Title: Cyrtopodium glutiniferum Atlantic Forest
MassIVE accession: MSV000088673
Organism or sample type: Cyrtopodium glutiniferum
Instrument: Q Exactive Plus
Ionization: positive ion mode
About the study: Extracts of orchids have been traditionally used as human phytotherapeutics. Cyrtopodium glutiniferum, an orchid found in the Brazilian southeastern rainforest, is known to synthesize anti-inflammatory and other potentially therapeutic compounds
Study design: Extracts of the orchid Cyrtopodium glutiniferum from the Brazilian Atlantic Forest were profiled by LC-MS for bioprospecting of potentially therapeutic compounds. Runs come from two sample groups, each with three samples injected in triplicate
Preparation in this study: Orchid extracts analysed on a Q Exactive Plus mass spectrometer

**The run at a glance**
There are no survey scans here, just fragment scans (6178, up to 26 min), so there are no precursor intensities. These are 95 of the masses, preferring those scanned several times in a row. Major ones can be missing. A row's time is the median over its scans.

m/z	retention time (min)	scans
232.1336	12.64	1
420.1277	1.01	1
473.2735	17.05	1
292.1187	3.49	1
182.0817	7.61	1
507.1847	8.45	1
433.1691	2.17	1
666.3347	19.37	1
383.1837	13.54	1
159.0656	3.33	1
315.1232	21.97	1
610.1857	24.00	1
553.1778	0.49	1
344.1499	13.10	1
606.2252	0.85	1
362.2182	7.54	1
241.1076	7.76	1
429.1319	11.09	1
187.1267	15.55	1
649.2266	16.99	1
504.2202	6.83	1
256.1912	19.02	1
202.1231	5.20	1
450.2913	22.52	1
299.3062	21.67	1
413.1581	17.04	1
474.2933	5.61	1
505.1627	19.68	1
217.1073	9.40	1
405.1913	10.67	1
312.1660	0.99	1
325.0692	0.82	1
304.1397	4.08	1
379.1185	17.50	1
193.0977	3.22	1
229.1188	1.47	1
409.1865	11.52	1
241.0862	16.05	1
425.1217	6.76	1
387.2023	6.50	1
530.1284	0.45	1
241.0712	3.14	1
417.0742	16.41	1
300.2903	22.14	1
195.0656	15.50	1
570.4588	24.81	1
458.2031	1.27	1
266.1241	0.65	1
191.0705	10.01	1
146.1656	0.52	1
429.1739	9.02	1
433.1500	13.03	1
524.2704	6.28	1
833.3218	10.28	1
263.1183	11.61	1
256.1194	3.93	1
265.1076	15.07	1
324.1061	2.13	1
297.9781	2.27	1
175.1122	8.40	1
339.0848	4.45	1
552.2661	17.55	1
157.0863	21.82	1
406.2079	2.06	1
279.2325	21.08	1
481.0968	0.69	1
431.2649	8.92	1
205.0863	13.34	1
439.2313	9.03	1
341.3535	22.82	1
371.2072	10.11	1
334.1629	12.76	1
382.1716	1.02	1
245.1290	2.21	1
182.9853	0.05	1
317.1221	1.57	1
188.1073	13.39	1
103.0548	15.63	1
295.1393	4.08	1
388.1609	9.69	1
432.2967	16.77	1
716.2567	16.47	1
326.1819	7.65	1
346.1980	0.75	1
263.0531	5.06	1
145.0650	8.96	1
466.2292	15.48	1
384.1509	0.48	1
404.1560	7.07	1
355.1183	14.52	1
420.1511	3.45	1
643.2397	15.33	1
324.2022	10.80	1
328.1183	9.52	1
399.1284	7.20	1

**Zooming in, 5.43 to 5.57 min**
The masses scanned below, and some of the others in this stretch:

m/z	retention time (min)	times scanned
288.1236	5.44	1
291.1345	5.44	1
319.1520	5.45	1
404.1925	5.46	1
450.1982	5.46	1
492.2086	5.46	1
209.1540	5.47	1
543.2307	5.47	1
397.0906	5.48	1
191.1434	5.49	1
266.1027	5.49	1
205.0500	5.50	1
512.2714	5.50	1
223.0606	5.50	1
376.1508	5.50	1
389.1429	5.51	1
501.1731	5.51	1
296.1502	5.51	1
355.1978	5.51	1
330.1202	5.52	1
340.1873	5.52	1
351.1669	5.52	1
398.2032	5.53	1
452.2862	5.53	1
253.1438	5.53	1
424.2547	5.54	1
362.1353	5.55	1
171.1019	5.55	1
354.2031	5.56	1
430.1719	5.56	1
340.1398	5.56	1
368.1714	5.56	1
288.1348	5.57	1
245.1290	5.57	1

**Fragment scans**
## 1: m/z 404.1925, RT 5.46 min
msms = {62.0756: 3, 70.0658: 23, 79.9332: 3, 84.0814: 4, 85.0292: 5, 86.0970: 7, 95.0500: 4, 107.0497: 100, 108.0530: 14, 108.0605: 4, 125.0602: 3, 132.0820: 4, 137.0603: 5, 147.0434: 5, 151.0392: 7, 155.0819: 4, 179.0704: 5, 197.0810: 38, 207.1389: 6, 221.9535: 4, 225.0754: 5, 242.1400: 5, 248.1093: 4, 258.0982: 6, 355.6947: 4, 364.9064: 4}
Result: Best ion formula, uncertain: C18H30NO9+. Confidence 0.64.

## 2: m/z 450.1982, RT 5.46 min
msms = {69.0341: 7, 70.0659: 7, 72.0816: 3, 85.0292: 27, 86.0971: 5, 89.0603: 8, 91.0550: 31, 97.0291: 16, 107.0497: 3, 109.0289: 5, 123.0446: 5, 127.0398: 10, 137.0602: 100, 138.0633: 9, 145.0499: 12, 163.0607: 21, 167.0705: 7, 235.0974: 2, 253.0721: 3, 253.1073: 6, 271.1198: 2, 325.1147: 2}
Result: Fragments: 163.0607 C6H11O5+, 145.0499 C6H9O4+, 137.0602 C8H9O2+, 97.0291 C5H5O2+, 91.0550 C7H7+, 85.0292 C4H5O2+. [M+NH4]+ of C19H28O11; a weak lead is Benzyl gentiobioside, OCC1OC(OCC2OC(OCc3ccccc3)C(O)C(O)C2O)C(O)C(O)C1O or something close to it. Confidence 0.57. Likely class: Organooxygen compounds.

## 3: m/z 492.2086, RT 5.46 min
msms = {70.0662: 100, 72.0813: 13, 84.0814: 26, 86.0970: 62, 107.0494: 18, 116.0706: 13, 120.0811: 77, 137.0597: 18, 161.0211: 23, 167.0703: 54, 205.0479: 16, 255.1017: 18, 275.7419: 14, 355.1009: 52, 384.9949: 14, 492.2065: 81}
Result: Small ions: 120.0811 C8H10N+, 107.0494 C7H7O+, 86.0970 C5H12N+, 84.0814 C5H10N+, 72.0813 C4H10N+. No formula scored well. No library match.

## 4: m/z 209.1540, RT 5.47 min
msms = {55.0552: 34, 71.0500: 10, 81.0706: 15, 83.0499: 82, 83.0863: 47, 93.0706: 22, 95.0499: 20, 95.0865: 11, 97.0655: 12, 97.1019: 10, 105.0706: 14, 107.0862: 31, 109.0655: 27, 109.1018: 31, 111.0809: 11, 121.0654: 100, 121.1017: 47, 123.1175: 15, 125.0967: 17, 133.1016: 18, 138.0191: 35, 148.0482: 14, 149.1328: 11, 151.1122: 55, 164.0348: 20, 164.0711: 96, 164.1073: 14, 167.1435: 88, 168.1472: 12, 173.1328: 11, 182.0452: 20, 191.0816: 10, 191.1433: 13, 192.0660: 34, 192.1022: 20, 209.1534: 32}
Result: The ion is C13H21O2+. Confidence 1.00.

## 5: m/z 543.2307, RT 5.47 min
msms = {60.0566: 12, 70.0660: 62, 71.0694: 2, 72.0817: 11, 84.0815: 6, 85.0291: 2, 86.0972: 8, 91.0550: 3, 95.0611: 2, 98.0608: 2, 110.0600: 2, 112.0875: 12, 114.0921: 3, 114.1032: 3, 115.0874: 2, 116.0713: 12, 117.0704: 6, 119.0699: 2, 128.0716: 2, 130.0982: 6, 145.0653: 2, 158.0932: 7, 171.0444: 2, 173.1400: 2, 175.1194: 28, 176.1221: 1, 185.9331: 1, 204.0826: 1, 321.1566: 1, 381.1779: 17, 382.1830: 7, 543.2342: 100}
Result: Mass differences fit C6H10O5 to 381.1779. Small ions: 158.0932 C6H12N3O2+, 116.0713 C5H10NO2+, 112.0875 C5H10N3+, 86.0972 C5H12N+, 70.0660 C4H8N+. No formula scored well. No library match.

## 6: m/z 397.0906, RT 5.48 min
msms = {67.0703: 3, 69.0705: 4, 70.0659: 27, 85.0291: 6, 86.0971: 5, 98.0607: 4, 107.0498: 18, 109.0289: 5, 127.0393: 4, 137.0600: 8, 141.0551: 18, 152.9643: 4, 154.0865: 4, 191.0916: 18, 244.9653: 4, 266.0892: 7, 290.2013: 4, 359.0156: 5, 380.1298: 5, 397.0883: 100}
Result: Small ions: 141.0551 C7H9O3+, 107.0498 C7H7O+, 86.0971 C5H12N+, 85.0291 C4H5O2+, 70.0659 C4H8N+. No formula scored well. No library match.

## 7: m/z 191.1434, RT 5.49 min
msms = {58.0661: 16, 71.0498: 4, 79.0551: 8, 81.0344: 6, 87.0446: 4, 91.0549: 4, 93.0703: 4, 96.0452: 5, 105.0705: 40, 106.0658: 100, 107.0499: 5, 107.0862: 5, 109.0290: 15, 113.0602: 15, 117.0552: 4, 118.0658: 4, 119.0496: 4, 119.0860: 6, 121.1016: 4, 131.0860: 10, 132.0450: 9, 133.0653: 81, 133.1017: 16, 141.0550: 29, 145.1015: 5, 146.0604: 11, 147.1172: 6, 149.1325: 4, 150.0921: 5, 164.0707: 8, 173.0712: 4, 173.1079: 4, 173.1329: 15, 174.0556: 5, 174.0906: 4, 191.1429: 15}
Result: Mass differences fit H2O to 173.1329. The ion is C13H19O+.

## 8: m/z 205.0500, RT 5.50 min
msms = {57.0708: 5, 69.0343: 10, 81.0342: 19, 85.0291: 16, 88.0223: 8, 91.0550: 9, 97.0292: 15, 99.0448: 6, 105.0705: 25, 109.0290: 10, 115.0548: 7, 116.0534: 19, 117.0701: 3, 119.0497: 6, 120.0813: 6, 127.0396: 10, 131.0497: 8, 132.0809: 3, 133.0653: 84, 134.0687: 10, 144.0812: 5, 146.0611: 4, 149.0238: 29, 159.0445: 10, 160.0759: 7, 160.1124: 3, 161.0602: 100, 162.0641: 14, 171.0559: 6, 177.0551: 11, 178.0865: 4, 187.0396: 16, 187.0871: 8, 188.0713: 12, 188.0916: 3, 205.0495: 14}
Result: The ion is C11H9O4+. Confidence 1.00.

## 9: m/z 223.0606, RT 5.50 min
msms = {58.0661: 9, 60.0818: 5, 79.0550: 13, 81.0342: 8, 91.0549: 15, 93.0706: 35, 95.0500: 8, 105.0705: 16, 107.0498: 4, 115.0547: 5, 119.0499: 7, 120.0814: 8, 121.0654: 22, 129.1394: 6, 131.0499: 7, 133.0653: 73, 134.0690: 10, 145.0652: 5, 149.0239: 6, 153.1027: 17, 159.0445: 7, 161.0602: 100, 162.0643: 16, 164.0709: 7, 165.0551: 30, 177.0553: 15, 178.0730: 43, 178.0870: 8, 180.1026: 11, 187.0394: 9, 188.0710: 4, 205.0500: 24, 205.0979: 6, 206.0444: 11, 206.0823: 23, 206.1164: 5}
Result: Mass differences fit H2O to 205.0500, CH2O2 to 177.0553. Fragment formulas: 161.0602 C10H9O2+, 133.0653 C9H9O+, 93.0706 C7H9+. C11H11O5+; most likely C11H10O5 as [M+H]+. No structure assigned. Confidence 0.77.

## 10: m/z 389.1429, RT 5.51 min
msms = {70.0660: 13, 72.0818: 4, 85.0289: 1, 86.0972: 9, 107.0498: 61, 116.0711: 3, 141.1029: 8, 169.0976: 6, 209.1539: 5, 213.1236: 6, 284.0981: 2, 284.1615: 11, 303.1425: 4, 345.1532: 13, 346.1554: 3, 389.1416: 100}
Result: Mass differences fit CO2 to 345.1532. Small ions: 169.0976 C8H13N2O2+, 141.1029 C7H13N2O+, 107.0498 C7H7O+, 86.0972 C5H12N+, 70.0660 C4H8N+. No formula scored well. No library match.

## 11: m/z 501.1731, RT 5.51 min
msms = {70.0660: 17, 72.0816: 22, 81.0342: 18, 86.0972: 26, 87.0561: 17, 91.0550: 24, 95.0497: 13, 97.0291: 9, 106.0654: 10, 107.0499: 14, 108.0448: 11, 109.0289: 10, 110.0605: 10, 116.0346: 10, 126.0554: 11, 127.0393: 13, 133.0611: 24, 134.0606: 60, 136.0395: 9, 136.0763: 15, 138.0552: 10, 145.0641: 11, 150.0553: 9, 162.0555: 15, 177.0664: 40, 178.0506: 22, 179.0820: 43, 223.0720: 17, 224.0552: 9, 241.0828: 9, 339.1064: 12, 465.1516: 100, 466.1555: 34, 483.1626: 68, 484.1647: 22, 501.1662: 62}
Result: Mass differences fit C12H20O10 to 177.0664. Small ions: 91.0550 C7H7+, 87.0561 C3H7N2O+, 86.0972 C5H12N+, 81.0342 C5H5O+, 72.0816 C4H10N+. Candidate ion formulas, none certain: C21H29N2O12+ 0.72. If right, neutral C21H28N2O12, [M+H]+. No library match.

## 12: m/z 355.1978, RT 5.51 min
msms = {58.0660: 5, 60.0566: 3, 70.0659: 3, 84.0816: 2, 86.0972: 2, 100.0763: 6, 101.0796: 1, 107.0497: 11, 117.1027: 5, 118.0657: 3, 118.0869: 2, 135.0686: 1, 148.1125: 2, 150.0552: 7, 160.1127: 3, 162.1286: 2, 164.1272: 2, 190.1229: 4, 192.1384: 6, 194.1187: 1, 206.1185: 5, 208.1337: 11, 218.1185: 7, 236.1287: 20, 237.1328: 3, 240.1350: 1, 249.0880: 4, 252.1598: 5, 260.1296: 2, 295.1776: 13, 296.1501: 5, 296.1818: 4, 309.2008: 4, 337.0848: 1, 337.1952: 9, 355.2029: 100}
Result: Mass differences fit C2H4O2 to 295.1776. Small ions: 160.1127 C11H14N+, 118.0657 C8H8N+, 117.1027 C5H13N2O+, 107.0497 C7H7O+, 100.0763 C5H10NO+. No formula scored well. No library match.

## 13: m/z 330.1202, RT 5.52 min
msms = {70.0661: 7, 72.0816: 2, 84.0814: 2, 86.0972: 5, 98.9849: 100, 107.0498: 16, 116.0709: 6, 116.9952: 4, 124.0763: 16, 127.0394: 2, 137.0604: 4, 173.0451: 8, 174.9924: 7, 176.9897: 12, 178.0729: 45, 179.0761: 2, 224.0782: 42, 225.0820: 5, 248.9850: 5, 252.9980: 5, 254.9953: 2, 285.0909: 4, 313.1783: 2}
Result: Small ions: 124.0763 C7H10NO+, 116.0709 C5H10NO2+, 107.0498 C7H7O+. No formula scored well. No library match.

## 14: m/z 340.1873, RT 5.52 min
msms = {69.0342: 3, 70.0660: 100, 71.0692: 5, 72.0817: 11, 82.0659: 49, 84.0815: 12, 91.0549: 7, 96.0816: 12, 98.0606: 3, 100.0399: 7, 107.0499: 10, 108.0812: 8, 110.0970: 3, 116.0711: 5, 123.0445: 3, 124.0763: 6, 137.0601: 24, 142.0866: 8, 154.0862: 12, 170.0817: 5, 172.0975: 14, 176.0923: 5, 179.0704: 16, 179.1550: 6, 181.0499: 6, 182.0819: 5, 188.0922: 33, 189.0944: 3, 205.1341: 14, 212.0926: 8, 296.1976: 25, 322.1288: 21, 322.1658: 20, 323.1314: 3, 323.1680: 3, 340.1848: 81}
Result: Mass differences fit CO2 to 296.1976. Small ions: 172.0975 C8H14NO3+, 96.0816 C6H10N+, 84.0815 C5H10N+, 82.0659 C5H8N+, 70.0660 C4H8N+. Candidate ion formulas, none certain: C16H26N3O5+ 0.43. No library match.

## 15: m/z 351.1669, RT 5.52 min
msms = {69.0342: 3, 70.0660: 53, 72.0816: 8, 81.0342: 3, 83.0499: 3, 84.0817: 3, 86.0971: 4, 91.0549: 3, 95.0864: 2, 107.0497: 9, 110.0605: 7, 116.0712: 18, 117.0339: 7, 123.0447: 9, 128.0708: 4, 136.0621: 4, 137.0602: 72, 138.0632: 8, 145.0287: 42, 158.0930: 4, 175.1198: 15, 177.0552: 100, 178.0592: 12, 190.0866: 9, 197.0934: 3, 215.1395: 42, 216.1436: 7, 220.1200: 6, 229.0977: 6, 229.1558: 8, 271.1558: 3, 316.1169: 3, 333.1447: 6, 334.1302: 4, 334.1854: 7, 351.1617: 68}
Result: Small ions: 123.0447 C7H7O2+, 116.0712 C5H10NO2+, 110.0605 C6H8NO+, 107.0497 C7H7O+, 72.0816 C4H10N+. No formula scored well. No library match.

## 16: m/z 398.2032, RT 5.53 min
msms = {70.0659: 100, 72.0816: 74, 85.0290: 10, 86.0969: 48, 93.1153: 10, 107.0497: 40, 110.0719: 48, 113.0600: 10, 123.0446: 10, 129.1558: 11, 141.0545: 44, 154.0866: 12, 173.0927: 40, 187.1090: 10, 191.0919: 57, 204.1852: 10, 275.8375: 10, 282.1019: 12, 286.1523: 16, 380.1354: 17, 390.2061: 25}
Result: Small ions: 110.0719 C5H8N3+, 107.0497 C7H7O+, 86.0969 C5H12N+, 72.0816 C4H10N+, 70.0659 C4H8N+. No formula scored well. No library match.

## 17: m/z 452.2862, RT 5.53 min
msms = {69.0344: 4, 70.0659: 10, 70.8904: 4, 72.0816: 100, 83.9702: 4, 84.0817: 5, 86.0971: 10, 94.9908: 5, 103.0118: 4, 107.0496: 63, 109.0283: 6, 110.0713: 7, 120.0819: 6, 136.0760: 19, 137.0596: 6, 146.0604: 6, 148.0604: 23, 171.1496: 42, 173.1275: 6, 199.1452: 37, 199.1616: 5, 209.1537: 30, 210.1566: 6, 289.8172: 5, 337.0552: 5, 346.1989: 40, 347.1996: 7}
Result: Best ion formula, uncertain: C20H39N5NaO5+. Another ion of the same compound would help confirm this. Confidence 0.58.

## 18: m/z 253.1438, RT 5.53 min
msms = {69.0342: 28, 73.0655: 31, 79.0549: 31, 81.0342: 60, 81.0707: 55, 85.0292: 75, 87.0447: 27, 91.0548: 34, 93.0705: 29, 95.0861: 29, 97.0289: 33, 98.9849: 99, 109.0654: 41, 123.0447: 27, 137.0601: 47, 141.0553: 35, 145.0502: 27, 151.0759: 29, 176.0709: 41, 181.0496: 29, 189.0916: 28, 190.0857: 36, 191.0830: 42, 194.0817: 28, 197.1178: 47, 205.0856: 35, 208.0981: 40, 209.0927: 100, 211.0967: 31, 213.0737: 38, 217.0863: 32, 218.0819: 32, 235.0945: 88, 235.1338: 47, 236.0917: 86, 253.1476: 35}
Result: Mass differences fit H2O to 235.1338, C3H6 to 211.0967. Small ions: 141.0553 C7H9O3+, 109.0654 C7H9O+, 85.0292 C4H5O2+, 81.0707 C6H9+, 81.0342 C5H5O+. No formula scored well. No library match.

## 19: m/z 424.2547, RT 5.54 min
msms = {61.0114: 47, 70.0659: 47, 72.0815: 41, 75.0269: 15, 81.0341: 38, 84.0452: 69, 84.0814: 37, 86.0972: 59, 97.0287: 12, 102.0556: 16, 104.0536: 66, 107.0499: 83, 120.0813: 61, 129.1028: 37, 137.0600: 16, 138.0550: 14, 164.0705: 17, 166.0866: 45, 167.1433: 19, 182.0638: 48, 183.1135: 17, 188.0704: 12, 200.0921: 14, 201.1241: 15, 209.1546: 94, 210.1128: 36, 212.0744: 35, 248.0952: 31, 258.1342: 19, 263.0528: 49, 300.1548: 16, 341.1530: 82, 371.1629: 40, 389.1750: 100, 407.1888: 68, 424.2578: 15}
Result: Small ions: 120.0813 C8H10N+, 107.0499 C7H7O+, 86.0972 C5H12N+, 84.0452 C4H6NO+, 70.0659 C4H8N+. No formula scored well. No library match.

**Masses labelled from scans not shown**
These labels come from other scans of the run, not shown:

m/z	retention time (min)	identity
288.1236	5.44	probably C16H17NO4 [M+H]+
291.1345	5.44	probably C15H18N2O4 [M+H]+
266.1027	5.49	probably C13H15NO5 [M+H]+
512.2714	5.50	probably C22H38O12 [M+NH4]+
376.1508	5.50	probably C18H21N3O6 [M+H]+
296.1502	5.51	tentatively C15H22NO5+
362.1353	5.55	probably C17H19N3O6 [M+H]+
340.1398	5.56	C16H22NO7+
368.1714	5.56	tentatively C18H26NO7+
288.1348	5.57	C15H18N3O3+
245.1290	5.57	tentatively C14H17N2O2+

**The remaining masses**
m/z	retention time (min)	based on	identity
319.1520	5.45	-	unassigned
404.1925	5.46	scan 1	tentatively C18H30NO9+
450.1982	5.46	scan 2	tentatively Benzyl gentiobioside or an isomer, C19H28O11 [M+NH4]+
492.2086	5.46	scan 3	unassigned
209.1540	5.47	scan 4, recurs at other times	C13H21O2+ (perhaps background, or a peak's tail)
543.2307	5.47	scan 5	unassigned
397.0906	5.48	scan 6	unassigned
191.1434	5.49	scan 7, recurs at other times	probably C13H19O+ (perhaps background, or a peak's tail)
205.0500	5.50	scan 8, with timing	probably [M+H-H2O]+ of the molecule that gives 223.0606 (C11H10O5)
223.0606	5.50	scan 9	probably C11H10O5 [M+H]+
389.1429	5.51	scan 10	unassigned
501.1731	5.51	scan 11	unassigned
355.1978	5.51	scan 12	unassigned
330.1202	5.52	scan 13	unassigned
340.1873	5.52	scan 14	unassigned
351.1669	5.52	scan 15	unassigned
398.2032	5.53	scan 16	unassigned
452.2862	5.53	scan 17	tentatively C20H39N5NaO5+
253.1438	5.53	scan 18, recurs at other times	unassigned (perhaps background, or a peak's tail)
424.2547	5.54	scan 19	unassigned
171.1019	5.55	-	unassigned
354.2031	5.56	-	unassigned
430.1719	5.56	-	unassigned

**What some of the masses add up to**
- At 5.50 min, 2 masses probably come from one molecule, C11H10O5: 223.0606 [M+H]+ and 205.0500 [M+H-H2O]+.